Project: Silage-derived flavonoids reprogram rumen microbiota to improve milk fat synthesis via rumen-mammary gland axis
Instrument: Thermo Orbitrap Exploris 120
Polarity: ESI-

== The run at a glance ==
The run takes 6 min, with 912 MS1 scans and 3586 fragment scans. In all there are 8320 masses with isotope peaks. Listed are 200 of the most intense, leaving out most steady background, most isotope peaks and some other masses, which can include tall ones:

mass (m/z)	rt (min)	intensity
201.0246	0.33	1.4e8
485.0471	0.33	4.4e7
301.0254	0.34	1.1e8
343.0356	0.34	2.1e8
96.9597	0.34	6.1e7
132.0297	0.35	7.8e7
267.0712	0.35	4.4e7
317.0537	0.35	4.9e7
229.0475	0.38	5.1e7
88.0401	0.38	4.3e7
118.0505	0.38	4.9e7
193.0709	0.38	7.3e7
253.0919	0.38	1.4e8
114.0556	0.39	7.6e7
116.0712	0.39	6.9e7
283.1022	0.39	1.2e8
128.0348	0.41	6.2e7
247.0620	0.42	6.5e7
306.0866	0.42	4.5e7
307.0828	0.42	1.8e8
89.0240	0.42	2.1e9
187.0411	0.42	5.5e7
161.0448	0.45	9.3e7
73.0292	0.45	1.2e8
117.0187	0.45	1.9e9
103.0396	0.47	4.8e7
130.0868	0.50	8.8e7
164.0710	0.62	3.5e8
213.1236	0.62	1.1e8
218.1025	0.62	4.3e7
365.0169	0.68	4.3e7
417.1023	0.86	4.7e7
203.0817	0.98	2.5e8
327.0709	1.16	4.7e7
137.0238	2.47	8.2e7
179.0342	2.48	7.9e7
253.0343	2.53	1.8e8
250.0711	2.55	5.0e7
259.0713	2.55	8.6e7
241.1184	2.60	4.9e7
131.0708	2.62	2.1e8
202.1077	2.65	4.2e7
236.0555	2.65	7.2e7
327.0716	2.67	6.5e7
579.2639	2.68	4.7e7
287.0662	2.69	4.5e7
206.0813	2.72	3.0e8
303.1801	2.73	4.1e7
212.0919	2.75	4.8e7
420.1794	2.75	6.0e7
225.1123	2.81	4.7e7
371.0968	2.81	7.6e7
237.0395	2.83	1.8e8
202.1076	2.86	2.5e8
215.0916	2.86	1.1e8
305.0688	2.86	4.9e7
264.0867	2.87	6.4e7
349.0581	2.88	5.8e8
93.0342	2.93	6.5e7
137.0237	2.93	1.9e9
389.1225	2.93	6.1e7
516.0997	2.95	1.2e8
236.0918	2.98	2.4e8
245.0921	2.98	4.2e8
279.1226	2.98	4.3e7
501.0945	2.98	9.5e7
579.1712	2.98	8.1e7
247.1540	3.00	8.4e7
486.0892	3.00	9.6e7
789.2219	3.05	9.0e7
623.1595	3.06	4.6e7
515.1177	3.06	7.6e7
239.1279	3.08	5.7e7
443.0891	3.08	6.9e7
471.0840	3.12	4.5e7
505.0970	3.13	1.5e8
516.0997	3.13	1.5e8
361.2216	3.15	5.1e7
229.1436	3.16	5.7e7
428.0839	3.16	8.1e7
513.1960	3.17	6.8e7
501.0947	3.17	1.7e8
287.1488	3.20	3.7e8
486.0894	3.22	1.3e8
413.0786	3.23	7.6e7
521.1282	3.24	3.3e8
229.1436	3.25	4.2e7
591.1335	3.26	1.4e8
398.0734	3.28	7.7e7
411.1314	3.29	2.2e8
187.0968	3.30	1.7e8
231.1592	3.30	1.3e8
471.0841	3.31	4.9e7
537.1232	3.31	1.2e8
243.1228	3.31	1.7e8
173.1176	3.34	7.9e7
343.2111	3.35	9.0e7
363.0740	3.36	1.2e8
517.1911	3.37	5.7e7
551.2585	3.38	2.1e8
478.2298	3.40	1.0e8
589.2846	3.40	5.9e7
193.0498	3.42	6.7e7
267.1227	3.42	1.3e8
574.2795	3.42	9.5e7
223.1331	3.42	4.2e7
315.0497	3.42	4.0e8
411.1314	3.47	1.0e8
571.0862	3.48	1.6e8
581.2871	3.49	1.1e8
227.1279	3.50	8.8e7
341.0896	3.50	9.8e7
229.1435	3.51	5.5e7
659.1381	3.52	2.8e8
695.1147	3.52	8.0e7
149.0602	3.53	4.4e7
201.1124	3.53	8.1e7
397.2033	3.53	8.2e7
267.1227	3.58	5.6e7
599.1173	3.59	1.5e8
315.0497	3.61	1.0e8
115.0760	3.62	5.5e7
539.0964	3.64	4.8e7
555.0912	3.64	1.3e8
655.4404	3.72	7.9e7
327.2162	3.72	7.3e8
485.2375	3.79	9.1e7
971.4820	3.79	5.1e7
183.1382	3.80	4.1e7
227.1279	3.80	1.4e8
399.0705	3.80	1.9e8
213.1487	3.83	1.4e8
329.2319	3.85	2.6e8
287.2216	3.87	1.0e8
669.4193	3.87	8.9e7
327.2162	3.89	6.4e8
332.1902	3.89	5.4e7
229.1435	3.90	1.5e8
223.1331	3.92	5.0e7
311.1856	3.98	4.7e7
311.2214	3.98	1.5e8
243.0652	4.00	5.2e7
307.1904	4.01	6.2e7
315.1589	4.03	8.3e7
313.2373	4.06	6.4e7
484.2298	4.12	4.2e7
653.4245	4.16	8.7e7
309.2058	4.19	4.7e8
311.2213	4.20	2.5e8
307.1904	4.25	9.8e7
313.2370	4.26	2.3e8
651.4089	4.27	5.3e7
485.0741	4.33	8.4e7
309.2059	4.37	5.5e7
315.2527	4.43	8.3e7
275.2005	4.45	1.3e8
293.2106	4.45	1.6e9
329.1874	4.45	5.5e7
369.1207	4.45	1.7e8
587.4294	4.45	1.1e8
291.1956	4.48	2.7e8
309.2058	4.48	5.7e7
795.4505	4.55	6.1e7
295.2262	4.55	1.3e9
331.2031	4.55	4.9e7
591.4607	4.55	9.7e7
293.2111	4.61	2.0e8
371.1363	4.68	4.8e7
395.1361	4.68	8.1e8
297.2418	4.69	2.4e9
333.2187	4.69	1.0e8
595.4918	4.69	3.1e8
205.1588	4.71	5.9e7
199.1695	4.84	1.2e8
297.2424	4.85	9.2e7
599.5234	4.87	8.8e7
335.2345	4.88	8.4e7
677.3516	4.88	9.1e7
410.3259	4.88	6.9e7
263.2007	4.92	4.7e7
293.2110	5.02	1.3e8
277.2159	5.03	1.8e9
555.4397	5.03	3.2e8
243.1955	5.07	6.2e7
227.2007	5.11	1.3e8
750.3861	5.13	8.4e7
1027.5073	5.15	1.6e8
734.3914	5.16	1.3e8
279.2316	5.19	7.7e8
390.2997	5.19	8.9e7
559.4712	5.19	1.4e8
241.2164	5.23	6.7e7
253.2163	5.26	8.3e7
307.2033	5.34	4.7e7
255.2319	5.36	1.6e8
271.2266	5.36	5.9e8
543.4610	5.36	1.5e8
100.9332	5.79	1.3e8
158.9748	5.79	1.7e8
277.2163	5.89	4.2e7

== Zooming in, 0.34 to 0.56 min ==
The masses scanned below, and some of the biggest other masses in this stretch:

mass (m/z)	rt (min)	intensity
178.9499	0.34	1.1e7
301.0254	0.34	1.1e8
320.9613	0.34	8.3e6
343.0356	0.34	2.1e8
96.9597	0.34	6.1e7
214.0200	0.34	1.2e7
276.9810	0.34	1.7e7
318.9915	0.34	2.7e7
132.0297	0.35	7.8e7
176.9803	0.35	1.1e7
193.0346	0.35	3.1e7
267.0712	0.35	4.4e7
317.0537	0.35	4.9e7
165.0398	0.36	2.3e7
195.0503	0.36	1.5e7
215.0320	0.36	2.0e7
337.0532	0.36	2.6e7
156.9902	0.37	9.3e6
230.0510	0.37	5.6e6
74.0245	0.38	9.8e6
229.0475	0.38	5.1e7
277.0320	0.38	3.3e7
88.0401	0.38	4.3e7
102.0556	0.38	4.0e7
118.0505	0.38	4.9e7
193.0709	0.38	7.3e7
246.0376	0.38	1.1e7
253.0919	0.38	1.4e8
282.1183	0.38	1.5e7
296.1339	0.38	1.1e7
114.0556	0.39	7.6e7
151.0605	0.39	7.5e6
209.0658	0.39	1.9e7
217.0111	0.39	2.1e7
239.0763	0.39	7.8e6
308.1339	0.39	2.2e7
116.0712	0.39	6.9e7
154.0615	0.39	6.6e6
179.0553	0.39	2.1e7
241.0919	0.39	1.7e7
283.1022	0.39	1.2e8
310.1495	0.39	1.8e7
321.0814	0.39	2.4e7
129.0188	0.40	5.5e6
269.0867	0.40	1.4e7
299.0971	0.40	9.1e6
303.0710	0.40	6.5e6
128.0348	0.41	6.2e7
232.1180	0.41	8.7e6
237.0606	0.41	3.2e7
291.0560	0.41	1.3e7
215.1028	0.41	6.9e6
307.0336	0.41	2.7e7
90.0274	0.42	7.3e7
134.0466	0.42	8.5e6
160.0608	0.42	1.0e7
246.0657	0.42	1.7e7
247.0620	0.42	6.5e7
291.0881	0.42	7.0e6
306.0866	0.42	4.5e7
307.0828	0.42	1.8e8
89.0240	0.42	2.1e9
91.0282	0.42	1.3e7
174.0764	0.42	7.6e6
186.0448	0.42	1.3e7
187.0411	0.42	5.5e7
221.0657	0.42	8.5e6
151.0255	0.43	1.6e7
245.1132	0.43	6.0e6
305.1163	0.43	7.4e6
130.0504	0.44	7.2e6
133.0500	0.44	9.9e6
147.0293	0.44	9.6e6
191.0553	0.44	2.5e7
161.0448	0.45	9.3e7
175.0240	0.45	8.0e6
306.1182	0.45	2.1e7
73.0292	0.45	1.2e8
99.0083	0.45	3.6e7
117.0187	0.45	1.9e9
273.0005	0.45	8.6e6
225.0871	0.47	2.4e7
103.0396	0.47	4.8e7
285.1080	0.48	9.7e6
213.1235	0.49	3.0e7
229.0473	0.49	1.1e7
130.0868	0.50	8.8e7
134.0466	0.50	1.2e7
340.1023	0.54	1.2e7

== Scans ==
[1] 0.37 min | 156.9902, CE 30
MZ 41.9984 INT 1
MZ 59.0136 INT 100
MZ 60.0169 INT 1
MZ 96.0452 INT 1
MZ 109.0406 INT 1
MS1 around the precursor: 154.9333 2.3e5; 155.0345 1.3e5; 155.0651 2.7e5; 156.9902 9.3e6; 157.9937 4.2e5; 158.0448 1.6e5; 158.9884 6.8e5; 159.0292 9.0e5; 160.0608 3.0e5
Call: Losses from the precursor: H3PO4 to 59.0136. Small ions: 59.0136 C2H3O2-.

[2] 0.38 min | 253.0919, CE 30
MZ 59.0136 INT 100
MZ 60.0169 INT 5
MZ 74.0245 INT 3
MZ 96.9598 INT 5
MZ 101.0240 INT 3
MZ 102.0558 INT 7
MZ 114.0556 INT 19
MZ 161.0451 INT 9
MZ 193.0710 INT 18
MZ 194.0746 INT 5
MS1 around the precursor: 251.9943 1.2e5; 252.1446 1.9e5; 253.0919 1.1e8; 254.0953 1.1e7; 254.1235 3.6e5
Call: Ion C9H17O8-, likely [M+CH3COO]- of C7H14O6; structure open. (p = 0.83). Class: Organooxygen compounds.
Possible structures for C7H14O6 [M+CH3COO]- (probability):
Quebrachitol, COC1C(O)C(O)C(O)C(O)C1O, p=41%
Methyl beta-galactoside, COC1OC(CO)C(O)C(O)C1O, p=6%
6-O-Methyl-galactopyranose, COCC1OC(O)C(O)C(O)C1O, p=5%
none of these, p=48%
Peak assignments:
59.0136 C2H3O2-
161.0451 C6H9O5- (loss of C3H8O3)
193.0710 C7H13O6- (loss of C2H4O2)

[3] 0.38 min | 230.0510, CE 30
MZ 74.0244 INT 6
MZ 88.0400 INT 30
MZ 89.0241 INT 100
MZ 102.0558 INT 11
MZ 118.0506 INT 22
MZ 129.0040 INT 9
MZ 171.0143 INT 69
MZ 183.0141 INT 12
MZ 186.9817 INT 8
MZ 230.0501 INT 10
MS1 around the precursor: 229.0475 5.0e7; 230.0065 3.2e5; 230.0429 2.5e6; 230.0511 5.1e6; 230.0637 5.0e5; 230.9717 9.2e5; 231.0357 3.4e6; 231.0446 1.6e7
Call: No annotation.

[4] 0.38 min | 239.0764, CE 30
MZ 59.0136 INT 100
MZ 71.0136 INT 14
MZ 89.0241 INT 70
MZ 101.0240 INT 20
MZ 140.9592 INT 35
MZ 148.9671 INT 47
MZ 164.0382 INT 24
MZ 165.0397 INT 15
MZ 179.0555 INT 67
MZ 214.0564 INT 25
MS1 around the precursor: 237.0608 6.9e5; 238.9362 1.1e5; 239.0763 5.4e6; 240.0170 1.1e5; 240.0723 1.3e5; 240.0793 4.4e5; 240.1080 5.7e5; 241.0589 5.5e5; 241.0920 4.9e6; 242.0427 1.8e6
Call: Elutes with scan 2, and the two masses fit one molecule, C7H14O6, as [M+CH3COO]- there and [M+HCOO]- here. That would make the ion C8H15O8-.
Peak assignments:
59.0136 C2H3O2-
71.0136 C3H3O2-
89.0241 C3H5O3-
101.0240 C4H5O3-
165.0397 C5H9O6- (loss of C3H6O2)
179.0555 C6H11O6- (loss of C2H4O2)

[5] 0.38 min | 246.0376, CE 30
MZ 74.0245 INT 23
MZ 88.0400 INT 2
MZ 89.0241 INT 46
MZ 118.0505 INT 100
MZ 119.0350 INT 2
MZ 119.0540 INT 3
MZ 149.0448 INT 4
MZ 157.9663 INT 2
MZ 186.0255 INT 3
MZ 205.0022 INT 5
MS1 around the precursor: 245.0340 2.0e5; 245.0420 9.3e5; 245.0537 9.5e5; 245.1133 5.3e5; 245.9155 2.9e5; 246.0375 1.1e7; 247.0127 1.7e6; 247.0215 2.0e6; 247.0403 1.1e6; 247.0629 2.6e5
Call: Ranked ion formulas (unconfirmed): C5H13NO8P-, score 0.89. If C5H13NO8P-: peaks explained: 118.0505 C4H8NO3-, 89.0241 C3H5O3-, 74.0245 C2H4NO2-.

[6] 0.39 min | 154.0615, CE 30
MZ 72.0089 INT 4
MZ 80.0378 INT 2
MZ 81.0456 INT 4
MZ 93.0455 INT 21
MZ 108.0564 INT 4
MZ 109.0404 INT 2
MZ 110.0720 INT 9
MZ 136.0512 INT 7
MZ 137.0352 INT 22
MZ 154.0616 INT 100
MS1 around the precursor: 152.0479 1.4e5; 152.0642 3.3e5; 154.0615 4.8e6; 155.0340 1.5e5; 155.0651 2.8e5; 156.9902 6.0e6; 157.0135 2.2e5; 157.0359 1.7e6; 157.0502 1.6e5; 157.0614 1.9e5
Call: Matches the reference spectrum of histidine. Formula C6H9N3O2, ion [M-H]-, structure C(c1cnc[nH]1)C(N)C(=O)O. A positional isomer or stereoisomer could give the same spectrum.
Peak assignments:
72.0089 C2H2NO2- (loss of C4H6N2)
80.0378 C4H4N2-•
81.0456 C4H5N2- (loss of C2H3NO2)
93.0455 C5H5N2- (loss of CH3NO2)
108.0564 C5H6N3- (loss of CH2O2)
109.0404 C5H5N2O- (loss of CH3NO)
110.0720 C5H8N3- (loss of CO2)
136.0512 C6H6N3O- (loss of H2O)
137.0352 C6H5N2O2- (loss of NH3)
154.0616 precursor

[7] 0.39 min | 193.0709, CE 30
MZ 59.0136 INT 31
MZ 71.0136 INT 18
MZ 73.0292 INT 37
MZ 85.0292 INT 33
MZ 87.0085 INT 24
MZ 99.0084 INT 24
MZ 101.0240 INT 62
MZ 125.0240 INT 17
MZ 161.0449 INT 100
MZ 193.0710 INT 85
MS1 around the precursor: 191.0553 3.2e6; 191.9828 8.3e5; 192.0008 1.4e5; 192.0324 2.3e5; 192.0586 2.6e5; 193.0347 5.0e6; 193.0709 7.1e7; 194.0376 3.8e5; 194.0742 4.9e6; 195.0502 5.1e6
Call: Appears at about the same time as scan 2, and together they fit one molecule, C7H14O6, as [M+CH3COO]- there and [M-H]- here. Formula C7H14O6, ion [M-H]-. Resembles Quebrachitol (COC1C(O)C(O)C(O)C(O)C1O) but not peak for peak; possibly an isomer. Isomers are not excluded.
Peak assignments:
59.0136 C2H3O2-
71.0136 C3H3O2-
73.0292 C3H5O2-
85.0292 C4H5O2-
87.0085 C3H3O3-
99.0084 C4H3O3-
101.0240 C4H5O3- (loss of C3H8O3)
125.0240 C6H5O3-
161.0449 C6H9O5- (loss of CH4O)
193.0710 precursor

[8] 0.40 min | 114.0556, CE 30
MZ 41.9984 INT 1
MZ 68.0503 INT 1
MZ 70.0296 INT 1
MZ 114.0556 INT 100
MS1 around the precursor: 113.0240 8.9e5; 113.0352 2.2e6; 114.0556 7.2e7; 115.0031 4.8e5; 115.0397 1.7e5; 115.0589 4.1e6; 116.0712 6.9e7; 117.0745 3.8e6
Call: Composition C5H8NO2-; not identified further. (p = 0.99).
Peak assignments:
41.9984 CNO- (loss of C4H8O)
68.0503 C4H6N- (loss of CH2O2)
70.0296 C3H4NO- (loss of C2H4O)
114.0556 precursor

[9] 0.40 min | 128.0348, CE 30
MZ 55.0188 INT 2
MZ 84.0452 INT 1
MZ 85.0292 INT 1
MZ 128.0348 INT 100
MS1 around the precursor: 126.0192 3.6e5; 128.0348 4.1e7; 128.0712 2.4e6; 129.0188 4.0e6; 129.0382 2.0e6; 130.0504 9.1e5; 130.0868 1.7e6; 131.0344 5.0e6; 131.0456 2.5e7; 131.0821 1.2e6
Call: Ion C5H6NO3-, likely [M-H]- of C5H7NO3; structure open. (p = 0.89).
Possible structures for C5H7NO3 [M-H]- (probability):
dimethadione, CC1(C)OC(=O)N=C1O, p=41%
N-Acryloylglycine, C=CC(=O)NCC(=O)O, p=13%
3-methyl-4-oxoazetidine-2-carboxylic acid, CC1C(=O)NC1C(=O)O, p=8%
none of these, p=38%
Peak assignments:
55.0188 C3H3O- (loss of C2H3NO2)
84.0452 C4H6NO- (loss of CO2)
85.0292 C4H5O2- (loss of HNCO)
128.0348 precursor

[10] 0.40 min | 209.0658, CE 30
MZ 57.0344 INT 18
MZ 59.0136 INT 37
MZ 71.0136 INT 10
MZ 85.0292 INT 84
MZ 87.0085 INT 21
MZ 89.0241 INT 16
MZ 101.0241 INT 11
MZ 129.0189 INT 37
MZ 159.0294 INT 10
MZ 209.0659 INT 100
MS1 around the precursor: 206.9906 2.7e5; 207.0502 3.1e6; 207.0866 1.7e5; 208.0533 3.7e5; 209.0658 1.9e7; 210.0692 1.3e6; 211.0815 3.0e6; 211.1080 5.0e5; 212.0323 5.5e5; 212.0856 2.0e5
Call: Composition C7H13O7-; not identified further. (p = 1.00).
Peak assignments:
57.0344 C3H5O-
59.0136 C2H3O2-
71.0136 C3H3O2-
85.0292 C4H5O2-
87.0085 C3H3O3-
89.0241 C3H5O3-
101.0241 C4H5O3-
129.0189 C5H5O4-
159.0294 C6H7O5-
209.0659 precursor

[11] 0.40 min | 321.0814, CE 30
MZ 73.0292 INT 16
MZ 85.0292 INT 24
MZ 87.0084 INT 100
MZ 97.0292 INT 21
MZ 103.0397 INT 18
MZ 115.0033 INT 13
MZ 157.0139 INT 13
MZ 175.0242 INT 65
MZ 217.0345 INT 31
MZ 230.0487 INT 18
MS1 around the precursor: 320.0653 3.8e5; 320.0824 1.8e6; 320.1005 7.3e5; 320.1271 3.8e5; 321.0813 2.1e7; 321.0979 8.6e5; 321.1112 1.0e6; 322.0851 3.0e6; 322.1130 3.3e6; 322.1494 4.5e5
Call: Ion C12H17O10-, likely [M-H]- of C12H18O10; structure open. (p = 0.96).
Possible structures for C12H18O10 [M-H]- (probability):
Lepidimoic acid, CC1OC(O)C(OC2OC(C(=O)O)=CC(O)C2O)C(O)C1O, p=18%
CC(O)C(O)C(O)C(C=O)OC1OC(C(=O)O)=CC(O)C1O, p=6%
CC(O)C1OC(O)C(OC2OC(C(=O)O)=CC(O)C2O)C1O, p=6%
O=C1OC(C(O)CO)C(O)=C1OC1OC(CO)C(O)CC1O, p=3%
none of these, p=67%
Peak assignments:
73.0292 C3H5O2-
85.0292 C4H5O2-
87.0084 C3H3O3-
97.0292 C5H5O2-
103.0397 C4H7O3-
115.0033 C4H3O4-
157.0139 C6H5O5-
175.0242 C6H7O6-
217.0345 C8H9O7-

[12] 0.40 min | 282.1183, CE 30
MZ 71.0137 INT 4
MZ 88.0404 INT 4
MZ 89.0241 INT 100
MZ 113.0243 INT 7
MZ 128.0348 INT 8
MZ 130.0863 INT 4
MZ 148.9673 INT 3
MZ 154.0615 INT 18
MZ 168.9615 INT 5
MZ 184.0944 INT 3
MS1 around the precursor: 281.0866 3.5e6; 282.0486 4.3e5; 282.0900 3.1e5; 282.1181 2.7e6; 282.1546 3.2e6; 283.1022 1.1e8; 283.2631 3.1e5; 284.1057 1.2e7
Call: Ranked ion formulas (unconfirmed): C10H20NO8-, score 0.90. If C10H20NO8-: fragments: 128.0348 C5H6NO3-, 113.0243 C5H5O3-, 89.0241 C3H5O3-, 88.0404 C3H6NO2-, 71.0137 C3H3O2-. The spectrum may be mixed.

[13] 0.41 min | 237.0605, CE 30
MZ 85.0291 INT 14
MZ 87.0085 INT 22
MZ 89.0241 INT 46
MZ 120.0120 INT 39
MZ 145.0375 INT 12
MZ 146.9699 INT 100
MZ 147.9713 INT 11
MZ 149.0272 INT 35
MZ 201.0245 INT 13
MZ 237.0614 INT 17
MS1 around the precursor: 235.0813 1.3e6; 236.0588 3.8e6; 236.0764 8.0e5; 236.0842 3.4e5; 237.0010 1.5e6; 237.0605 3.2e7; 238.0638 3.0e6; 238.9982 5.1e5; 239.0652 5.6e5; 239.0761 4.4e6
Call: Composition C8H13O8-; not identified further. This ion alone may not settle the call. Much of the strong signal is not assigned to this ion.

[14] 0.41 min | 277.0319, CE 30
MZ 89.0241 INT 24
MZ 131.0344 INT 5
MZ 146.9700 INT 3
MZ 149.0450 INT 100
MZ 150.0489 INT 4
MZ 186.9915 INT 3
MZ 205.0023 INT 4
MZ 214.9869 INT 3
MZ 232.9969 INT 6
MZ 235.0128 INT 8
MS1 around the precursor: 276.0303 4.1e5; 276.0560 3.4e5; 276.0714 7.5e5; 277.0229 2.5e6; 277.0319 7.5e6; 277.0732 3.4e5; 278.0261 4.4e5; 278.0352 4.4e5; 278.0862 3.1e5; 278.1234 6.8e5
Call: Ranked ion formulas (unconfirmed): C6H14O10P-, score 0.93. The first would be C6H15O10P as [M-H]-. If C6H14O10P-: fragments: 149.0450 C5H9O5-, 131.0344 C5H7O4-, 89.0241 C3H5O3-.

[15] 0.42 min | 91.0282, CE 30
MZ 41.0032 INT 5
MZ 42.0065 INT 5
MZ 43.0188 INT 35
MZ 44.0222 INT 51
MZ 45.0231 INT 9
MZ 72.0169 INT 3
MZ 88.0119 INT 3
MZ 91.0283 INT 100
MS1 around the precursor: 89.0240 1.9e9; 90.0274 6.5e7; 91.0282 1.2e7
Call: Small ions: 43.0188 C2H3O-.

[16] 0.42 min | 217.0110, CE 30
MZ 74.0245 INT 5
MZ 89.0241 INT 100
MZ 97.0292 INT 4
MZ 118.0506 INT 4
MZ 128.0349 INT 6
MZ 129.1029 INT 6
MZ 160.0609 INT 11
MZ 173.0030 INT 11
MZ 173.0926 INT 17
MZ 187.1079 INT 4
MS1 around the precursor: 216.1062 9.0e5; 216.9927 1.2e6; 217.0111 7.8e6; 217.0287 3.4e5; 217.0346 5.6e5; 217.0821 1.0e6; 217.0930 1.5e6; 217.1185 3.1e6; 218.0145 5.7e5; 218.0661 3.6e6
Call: Ranked ion formulas (unconfirmed): C4H10O8P-, score 0.32. Small ions: 128.0349 C5H6NO3-, 89.0241 C3H5O3-, 74.0245 C2H4NO2-. The spectrum may be mixed.

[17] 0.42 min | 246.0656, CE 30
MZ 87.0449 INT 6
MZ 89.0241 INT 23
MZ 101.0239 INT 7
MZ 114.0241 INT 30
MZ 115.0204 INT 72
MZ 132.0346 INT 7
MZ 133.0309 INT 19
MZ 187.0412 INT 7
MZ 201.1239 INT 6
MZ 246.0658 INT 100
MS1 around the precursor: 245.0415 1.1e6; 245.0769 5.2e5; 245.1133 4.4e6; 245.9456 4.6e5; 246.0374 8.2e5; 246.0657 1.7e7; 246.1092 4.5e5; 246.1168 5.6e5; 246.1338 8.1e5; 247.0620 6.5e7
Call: Losses from the precursor: C5H8O4 to 114.0241. Small ions: 101.0239 C4H5O3-, 89.0241 C3H5O3-, 87.0449 C4H7O2-.

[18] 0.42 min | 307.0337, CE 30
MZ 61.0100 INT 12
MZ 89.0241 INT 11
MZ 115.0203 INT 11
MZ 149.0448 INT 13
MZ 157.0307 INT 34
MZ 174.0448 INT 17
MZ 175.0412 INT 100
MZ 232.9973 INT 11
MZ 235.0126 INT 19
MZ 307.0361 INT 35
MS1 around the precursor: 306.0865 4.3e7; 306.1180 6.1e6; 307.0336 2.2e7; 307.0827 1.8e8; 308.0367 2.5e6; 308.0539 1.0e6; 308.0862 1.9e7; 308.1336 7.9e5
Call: Small ions: 149.0448 C5H9O5-, 89.0241 C3H5O3-. The spectrum may be mixed.

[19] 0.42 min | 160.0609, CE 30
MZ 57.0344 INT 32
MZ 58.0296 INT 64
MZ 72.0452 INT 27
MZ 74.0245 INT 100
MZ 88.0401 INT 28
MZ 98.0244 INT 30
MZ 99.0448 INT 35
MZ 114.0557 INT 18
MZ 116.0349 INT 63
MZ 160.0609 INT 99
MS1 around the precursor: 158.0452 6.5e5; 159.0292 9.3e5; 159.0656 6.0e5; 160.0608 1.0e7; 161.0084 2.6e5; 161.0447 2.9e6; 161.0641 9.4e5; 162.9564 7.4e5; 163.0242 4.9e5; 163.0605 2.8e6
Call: Composition C6H10NO4-; not identified further. (p = 1.00).
Peak assignments:
57.0344 C3H5O-
58.0296 C2H4NO-
72.0452 C3H6NO- (loss of C3H4O3)
74.0245 C2H4NO2- (loss of C4H6O2)
88.0401 C3H6NO2- (loss of C3H4O2)
98.0244 C4H4NO2- (loss of C2H6O2)
99.0448 C5H7O2- (loss of CH3NO2)
114.0557 C5H8NO2- (loss of CH2O2)
116.0349 C4H6NO3- (loss of C2H4O)
160.0609 precursor

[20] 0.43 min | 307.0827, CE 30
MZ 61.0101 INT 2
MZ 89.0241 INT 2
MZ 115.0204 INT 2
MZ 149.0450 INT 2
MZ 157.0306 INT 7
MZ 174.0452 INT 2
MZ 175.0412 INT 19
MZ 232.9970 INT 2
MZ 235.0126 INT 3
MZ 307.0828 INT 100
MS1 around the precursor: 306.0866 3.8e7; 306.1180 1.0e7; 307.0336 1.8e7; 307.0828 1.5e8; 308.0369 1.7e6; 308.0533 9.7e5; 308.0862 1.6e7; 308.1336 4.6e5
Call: Losses from the precursor: C5H8O4 to 175.0412. Small ions: 149.0450 C5H9O5-, 89.0241 C3H5O3-.

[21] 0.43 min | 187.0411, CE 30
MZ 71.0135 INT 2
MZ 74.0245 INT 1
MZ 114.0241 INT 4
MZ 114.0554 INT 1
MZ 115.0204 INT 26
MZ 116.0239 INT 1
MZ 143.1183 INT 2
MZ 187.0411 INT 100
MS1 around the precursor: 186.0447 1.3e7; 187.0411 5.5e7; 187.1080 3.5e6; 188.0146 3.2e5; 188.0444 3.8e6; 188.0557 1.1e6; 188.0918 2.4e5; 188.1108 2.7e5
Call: Not annotated.

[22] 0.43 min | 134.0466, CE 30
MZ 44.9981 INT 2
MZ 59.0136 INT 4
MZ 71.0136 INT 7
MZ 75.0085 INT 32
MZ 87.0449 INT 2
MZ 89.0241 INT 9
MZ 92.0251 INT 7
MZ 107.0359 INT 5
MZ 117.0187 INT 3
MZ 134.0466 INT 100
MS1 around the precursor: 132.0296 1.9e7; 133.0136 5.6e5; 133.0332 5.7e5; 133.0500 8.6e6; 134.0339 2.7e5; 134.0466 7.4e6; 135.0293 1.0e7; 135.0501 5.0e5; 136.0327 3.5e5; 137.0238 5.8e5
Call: Composition C5H4N5-; not identified further.

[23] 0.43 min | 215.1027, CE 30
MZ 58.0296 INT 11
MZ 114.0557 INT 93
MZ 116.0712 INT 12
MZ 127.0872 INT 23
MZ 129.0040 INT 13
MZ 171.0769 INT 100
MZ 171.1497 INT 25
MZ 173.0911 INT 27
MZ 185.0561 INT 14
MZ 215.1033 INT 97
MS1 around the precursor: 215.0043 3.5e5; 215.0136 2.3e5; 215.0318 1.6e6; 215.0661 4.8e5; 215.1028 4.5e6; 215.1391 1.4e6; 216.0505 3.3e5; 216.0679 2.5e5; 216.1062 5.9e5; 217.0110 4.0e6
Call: Ion C9H15N2O4-, likely [M-H]- of C9H16N2O4; structure open. (p = 0.88). Class: Carboxylic acids and derivatives.
Possible structures for C9H16N2O4 [M-H]- (probability):
H-thr-pro-oh, CC(O)C(N)C(=O)N1CCCC1C(=O)O, p=32%
2,5-Bis(acetylamino)pentanoic acid, CC(=O)NCCCC(NC(C)=O)C(=O)O, p=8%
prolylthreonine, CC(O)C(NC(=O)C1CCCN1)C(=O)O, p=8%
none of these, p=52%
Peak assignments:
58.0296 C2H4NO-
114.0557 C5H8NO2-
116.0712 C5H10NO2- (loss of C4H5NO2)
127.0872 C6H11N2O- (loss of C3H4O3)
171.0769 C7H11N2O3- (loss of C2H4O)
185.0561 C7H9N2O4- (loss of C2H6)
215.1033 precursor

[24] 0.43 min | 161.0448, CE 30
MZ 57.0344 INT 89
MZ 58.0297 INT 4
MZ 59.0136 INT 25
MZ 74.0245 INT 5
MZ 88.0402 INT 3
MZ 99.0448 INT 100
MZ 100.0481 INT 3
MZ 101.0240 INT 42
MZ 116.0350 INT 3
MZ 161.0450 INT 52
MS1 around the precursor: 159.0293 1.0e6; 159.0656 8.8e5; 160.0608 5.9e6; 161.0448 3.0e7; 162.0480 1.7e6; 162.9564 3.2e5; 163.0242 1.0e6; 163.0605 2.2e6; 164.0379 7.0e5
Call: [M-H]- of Meglutol (C6H10O5); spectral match. CC(O)(CC(=O)O)CC(=O)O.
Peak assignments:
57.0344 C3H5O-
59.0136 C2H3O2- acetate or sugar cross-ring ion
99.0448 C5H7O2- (loss of CH2O3)
101.0240 C4H5O3- (loss of C2H4O2)
161.0450 precursor

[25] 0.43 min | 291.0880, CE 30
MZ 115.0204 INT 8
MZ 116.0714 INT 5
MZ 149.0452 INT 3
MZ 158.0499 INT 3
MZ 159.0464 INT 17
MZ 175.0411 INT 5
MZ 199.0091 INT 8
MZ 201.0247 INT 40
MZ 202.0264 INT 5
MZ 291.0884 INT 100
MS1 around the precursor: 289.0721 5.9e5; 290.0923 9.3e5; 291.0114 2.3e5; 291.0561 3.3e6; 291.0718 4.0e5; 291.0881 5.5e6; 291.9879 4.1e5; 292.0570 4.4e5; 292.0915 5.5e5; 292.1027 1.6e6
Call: Losses from the precursor: C5H8O4 to 159.0464. Small ions: 116.0714 C5H10NO2-.

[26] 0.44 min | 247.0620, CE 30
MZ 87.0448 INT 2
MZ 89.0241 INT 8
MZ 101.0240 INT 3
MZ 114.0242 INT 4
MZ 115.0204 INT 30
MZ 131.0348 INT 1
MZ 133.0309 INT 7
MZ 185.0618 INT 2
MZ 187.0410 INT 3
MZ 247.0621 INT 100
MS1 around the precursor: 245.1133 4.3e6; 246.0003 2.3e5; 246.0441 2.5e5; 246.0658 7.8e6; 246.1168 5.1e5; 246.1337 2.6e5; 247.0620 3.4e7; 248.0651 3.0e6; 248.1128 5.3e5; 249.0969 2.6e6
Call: Losses from the precursor: C2H4O2 to 187.0410, C5H8O4 to 115.0204. Small ions: 101.0240 C4H5O3-, 89.0241 C3H5O3-.

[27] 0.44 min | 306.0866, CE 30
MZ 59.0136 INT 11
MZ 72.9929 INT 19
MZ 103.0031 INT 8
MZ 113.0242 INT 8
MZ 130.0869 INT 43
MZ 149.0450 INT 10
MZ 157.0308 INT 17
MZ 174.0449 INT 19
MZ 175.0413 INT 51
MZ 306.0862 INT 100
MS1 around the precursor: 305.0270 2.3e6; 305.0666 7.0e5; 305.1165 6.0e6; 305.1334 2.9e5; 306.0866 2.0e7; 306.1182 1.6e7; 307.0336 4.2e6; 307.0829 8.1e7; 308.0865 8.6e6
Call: Losses from the precursor: C5H8O4 to 174.0449. Small ions: 149.0450 C5H9O5-, 130.0869 C6H12NO2-, 113.0242 C5H5O3-, 103.0031 C3H3O4-, 72.9929 C2HO3-, 59.0136 C2H3O2-.

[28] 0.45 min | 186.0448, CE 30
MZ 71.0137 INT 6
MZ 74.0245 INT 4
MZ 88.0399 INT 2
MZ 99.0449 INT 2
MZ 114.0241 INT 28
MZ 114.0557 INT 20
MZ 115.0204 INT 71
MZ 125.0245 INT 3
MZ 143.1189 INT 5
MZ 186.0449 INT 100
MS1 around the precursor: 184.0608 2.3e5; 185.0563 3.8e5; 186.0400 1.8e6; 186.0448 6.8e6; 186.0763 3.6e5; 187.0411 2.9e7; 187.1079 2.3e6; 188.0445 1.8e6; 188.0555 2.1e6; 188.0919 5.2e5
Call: Small ions: 114.0557 C5H8NO2-.

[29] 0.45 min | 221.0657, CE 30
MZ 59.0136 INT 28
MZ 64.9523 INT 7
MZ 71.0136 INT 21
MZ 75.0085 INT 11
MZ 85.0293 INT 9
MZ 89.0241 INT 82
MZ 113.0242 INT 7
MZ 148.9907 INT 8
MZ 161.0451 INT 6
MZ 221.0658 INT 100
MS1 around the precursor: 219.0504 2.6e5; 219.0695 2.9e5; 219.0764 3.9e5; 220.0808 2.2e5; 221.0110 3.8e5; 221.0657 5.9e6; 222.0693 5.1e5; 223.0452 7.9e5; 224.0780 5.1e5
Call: Comes out with scan 24, and together they fit one molecule, C6H10O5, as [M-H]- there and [M+CH3COO]- here. So this ion is probably C8H13O7-.
Peak assignments:
59.0136 C2H3O2-
71.0136 C3H3O2-
75.0085 C2H3O3-
85.0293 C4H5O2-
89.0241 C3H5O3-
113.0242 C5H5O3-
161.0451 C6H9O5- (loss of C2H4O2)
221.0658 precursor

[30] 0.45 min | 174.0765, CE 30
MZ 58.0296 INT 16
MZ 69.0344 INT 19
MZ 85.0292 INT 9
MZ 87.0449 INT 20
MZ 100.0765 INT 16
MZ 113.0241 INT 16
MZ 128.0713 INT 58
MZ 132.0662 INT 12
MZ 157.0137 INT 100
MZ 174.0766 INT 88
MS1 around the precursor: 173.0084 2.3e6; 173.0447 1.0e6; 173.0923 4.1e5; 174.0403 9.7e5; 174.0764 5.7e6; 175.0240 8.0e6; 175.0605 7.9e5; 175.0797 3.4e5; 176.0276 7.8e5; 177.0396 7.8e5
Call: Composition C7H12NO4-; not identified further. (p = 0.98).
Peak assignments:
58.0296 C2H4NO-
69.0344 C4H5O-
85.0292 C4H5O2- (loss of C3H7NO2)
87.0449 C4H7O2- (loss of C3H5NO2)
100.0765 C5H10NO- (loss of C2H2O3)
113.0241 C5H5O3- (loss of C2H7NO)
128.0713 C6H10NO2- (loss of CH2O2)
132.0662 C5H10NO3- (loss of C2H2O)
174.0766 precursor

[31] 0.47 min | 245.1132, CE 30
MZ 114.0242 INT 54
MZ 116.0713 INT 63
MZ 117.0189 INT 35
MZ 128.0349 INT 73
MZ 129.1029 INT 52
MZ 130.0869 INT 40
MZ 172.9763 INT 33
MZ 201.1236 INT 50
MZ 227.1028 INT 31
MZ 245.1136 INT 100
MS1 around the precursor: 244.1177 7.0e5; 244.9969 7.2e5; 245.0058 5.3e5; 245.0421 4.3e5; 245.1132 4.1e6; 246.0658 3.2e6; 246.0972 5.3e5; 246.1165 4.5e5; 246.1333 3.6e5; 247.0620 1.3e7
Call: Ion C10H17N2O5-, likely [M-H]- of C10H18N2O5; structure open. (p = 1.00). Class: Carboxylic acids and derivatives.
Peak assignments:
116.0713 C5H10NO2-
117.0189 C4H5O4-
128.0349 C5H6NO3-
129.1029 C6H13N2O-
130.0869 C6H12NO2-
201.1236 C9H17N2O3- (loss of CO2)
227.1028 C10H15N2O4- (loss of H2O)
245.1136 precursor

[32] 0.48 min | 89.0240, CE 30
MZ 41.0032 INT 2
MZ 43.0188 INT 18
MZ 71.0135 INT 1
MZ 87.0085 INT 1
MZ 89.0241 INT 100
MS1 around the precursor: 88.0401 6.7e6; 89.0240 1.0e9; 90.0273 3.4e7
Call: Composition C3H5O3-; not identified further. (p = 1.00).
Peak assignments:
41.0032 C2HO- (loss of CH4O2)
43.0188 C2H3O- (loss of CH2O2)
71.0135 C3H3O2- (loss of H2O)
89.0241 precursor

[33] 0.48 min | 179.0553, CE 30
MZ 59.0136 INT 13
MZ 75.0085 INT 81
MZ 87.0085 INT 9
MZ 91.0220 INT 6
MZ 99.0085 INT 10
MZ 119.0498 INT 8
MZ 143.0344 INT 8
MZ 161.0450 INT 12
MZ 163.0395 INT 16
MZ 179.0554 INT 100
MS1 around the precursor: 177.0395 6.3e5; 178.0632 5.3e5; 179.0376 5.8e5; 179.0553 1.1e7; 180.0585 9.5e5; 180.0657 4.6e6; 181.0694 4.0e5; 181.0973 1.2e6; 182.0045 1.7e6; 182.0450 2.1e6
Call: Composition C6H11O6-; not identified further. (p = 1.00).
Peak assignments:
59.0136 C2H3O2-
75.0085 C2H3O3-
87.0085 C3H3O3- (loss of C3H8O3)
99.0085 C4H3O3-
143.0344 C6H7O4- (loss of 2 H2O)
161.0450 C6H9O5- (loss of H2O)
179.0554 precursor

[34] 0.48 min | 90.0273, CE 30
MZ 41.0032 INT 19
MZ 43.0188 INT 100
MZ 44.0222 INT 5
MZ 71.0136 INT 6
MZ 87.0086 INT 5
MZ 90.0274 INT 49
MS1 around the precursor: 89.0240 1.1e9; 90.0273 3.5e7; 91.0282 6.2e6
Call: Composition C3H5O3-; not identified further. The selected precursor is its M+1 isotope peak. (p = 0.98)

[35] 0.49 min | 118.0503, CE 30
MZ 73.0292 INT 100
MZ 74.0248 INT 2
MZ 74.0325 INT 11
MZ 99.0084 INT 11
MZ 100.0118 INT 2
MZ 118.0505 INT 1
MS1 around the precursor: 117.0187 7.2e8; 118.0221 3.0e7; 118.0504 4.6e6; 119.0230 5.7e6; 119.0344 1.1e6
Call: Ion C4H8NO3-, likely [M-H]- of C4H9NO3; structure open. (p = 0.89) The spectrum may be mixed.
Possible structures for C4H9NO3 [M-H]- (probability):
3-amino-3-hydroxy-2-methylpropanoic acid, CC(C(=O)O)C(N)O, p=10%
threonine, CC(O)C(N)C(=O)O, p=5%
none of these, p=85%
Peak assignments:
73.0292 C3H5O2- (loss of CH3NO)
118.0505 precursor

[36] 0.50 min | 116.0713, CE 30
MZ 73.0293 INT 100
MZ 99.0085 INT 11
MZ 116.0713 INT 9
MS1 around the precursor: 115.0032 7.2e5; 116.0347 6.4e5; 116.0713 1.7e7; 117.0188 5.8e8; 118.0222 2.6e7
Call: Ion C5H10NO2-, likely [M-H]- of C5H11NO2; structure open. (p = 0.97). Class: Carboxylic acids and derivatives.
Possible structures for C5H11NO2 [M-H]- (probability):
3-amino-2-methylbutanoic acid, CC(N)C(C)C(=O)O, p=46%
2-methyl-3-(methylamino)propanoic acid, CNCC(C)C(=O)O, p=4%
none of these, p=50%
Peak assignments:
73.0293 C3H5O2- (loss of C2H5N)
116.0713 precursor

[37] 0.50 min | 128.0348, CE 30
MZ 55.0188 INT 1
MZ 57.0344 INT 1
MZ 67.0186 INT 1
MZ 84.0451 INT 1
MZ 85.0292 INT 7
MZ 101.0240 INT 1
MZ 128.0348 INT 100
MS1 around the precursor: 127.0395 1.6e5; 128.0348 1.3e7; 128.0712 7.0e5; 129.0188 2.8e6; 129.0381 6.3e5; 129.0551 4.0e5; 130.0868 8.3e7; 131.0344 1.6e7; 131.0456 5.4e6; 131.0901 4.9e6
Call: Composition C5H6NO3-; not identified further. Possibly formed in the source. (p = 1.00).
Peak assignments:
55.0188 C3H3O- (loss of C2H3NO2)
57.0344 C3H5O- (loss of C2HNO2)
67.0186 C4H3O- (loss of CH3NO2)
84.0451 C4H6NO- (loss of CO2)
85.0292 C4H5O2- (loss of HNCO)
101.0240 C4H5O3- (loss of HCN)
128.0348 precursor

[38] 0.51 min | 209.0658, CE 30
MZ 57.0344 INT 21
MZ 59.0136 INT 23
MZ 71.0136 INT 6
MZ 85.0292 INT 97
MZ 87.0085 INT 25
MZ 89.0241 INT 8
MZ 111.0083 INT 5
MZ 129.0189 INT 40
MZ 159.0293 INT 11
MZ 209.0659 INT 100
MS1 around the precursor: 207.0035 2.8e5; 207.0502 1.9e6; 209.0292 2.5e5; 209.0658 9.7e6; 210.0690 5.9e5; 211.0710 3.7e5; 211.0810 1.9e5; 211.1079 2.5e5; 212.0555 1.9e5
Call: Composition C7H13O7-; not identified further. (p = 1.00).
Peak assignments:
57.0344 C3H5O-
59.0136 C2H3O2-
71.0136 C3H3O2-
85.0292 C4H5O2-
87.0085 C3H3O3-
89.0241 C3H5O3-
111.0083 C5H3O3-
129.0189 C5H5O4-
159.0293 C6H7O5-
209.0659 precursor

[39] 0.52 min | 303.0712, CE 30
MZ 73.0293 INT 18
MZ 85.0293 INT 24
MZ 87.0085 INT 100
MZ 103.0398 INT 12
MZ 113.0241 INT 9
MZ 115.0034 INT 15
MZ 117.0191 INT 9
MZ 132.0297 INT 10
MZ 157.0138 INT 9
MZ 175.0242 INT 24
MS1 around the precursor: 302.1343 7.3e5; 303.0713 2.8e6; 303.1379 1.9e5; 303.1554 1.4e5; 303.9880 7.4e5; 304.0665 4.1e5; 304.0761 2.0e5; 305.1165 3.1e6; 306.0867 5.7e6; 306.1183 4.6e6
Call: Elutes with scan 11, and the two masses fit one molecule, C12H18O10, as [M-H]- there and [M-H-H2O]- here. So this ion is probably C12H15O9-.
Peak assignments:
73.0293 C3H5O2-
85.0293 C4H5O2-
87.0085 C3H3O3-
103.0398 C4H7O3-
113.0241 C5H5O3-
115.0034 C4H3O4-
117.0191 C4H5O4-
157.0138 C6H5O5-
175.0242 C6H7O6-

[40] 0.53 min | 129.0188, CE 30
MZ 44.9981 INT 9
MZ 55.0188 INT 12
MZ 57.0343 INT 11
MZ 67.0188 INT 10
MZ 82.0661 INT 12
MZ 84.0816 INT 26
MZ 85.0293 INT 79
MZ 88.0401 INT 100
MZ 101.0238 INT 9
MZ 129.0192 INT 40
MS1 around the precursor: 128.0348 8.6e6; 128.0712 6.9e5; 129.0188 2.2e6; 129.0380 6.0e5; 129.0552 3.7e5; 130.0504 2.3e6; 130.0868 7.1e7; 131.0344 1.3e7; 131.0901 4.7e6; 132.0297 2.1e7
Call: Appears at about the same time as scan 10, whose fragments include this mass, so it may be a piece broken off in the ion source. Without that clue: Composition C5H5O4-; not identified further.

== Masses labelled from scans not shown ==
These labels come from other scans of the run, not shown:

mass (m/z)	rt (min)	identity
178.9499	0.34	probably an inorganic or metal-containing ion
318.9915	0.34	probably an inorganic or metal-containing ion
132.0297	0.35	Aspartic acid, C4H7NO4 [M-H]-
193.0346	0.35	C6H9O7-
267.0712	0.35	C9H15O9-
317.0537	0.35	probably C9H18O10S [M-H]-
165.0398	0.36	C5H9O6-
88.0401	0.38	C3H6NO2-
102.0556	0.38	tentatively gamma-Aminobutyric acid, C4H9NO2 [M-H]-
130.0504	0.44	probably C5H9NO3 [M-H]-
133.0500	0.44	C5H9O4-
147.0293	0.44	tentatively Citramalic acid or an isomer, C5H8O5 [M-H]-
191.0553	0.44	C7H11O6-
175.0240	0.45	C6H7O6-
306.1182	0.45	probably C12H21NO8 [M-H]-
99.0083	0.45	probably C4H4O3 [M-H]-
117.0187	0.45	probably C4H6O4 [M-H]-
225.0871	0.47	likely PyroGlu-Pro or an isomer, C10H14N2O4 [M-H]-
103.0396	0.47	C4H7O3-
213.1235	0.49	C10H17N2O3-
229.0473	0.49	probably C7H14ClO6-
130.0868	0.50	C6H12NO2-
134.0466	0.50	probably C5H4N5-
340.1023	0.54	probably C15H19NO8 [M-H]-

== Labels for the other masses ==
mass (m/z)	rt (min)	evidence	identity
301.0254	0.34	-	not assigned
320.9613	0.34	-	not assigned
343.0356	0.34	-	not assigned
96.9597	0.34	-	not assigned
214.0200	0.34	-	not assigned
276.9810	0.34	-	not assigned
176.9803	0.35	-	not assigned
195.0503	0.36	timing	probably [M+HCOO]- of the molecule that gives 209.0658 (C5H10O5)
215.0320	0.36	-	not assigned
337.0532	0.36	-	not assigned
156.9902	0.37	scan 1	not assigned
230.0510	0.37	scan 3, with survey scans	probably an isotope peak of 229.0475
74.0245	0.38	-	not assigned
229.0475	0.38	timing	probably [M+Cl]- of the molecule that gives 193.0709 (tentatively Quebrachitol or an isomer)
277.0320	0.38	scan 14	not assigned
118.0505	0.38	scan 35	probably C4H9NO3 [M-H]- (the spectrum may be mixed)
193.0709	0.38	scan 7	tentatively Quebrachitol or an isomer, C7H14O6 [M-H]-
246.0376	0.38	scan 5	not assigned
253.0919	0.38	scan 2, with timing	probably [M+CH3COO]- of the molecule that gives 193.0709 (tentatively Quebrachitol or an isomer)
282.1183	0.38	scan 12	not assigned
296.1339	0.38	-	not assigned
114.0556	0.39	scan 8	C5H8NO2-
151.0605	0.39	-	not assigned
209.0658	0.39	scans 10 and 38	C7H13O7-, which with 195.0503, 299.0971 and 129.0188 fits [M+CH3COO]- of C5H10O5
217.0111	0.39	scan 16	not assigned
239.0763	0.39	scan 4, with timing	probably [M+HCOO]- of the molecule that gives 193.0709 (tentatively Quebrachitol or an isomer)
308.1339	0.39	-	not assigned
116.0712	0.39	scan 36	probably C5H11NO2 [M-H]-
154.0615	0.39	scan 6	putatively histidine, C6H9N3O2 [M-H]-
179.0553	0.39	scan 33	C6H11O6-
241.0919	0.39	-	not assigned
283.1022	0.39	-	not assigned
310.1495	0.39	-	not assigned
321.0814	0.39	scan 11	probably C12H18O10 [M-H]-
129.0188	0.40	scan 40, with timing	C5H5O4-, probably an in-source fragment of the molecule that gives 209.0658 (C5H10O5)
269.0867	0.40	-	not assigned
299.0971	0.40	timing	probably [2M-H]- of the molecule that gives 209.0658 (C5H10O5)
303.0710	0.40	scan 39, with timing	probably [M-H-H2O]- of the molecule that gives 321.0814 (C12H18O10)
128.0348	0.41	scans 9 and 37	probably C5H7NO3 [M-H]-
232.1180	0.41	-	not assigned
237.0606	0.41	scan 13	probably C8H13O8- (the spectrum may be mixed)
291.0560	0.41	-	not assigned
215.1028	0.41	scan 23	probably C9H16N2O4 [M-H]-
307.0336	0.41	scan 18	not assigned
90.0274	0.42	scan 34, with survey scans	probably an isotope peak of 89.0240
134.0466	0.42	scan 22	probably C5H4N5-
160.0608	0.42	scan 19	C6H10NO4-
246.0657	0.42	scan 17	not assigned
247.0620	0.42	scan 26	not assigned
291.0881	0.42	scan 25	not assigned
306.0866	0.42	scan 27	not assigned
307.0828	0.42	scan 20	not assigned
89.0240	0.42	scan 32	C3H5O3-
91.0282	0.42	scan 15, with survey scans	probably an isotope peak of 89.0240
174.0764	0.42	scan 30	C7H12NO4-
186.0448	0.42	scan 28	not assigned
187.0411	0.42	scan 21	not assigned
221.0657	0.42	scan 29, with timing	probably [M+CH3COO]- of the molecule that gives 161.0448 (putatively Meglutol)
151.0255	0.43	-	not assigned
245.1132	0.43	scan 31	probably C10H18N2O5 [M-H]-
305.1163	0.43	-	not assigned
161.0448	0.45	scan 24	putatively Meglutol, C6H10O5 [M-H]-
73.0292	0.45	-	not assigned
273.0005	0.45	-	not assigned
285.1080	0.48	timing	probably [M+CH3COO]- of the molecule that gives 225.0871 (likely PyroGlu-Pro or an isomer)

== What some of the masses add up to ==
- At 0.38 min, 4 masses probably come from one molecule, tentatively Quebrachitol or an isomer (C7H14O6): 193.0709 [M-H]-, 239.0763 [M+HCOO]-, 253.0919 [M+CH3COO]- and 229.0475 [M+Cl]-.
- At 0.39 min, 4 masses probably come from one molecule, C5H10O5: 209.0658 [M+CH3COO]-, 195.0503 [M+HCOO]-, 299.0971 [2M-H]- and 129.0188 fragment.
- At 0.39 min, 2 masses probably come from one molecule, C12H18O10: 321.0814 [M-H]- and 303.0710 [M-H-H2O]-.
- At 0.45 min, 2 masses probably come from one molecule, putatively Meglutol (C6H10O5): 161.0448 [M-H]- and 221.0657 [M+CH3COO]-.
- At 0.47 min, 2 masses probably come from one molecule, likely PyroGlu-Pro or an isomer (C10H14N2O4): 225.0871 [M-H]- and 285.1080 [M+CH3COO]-.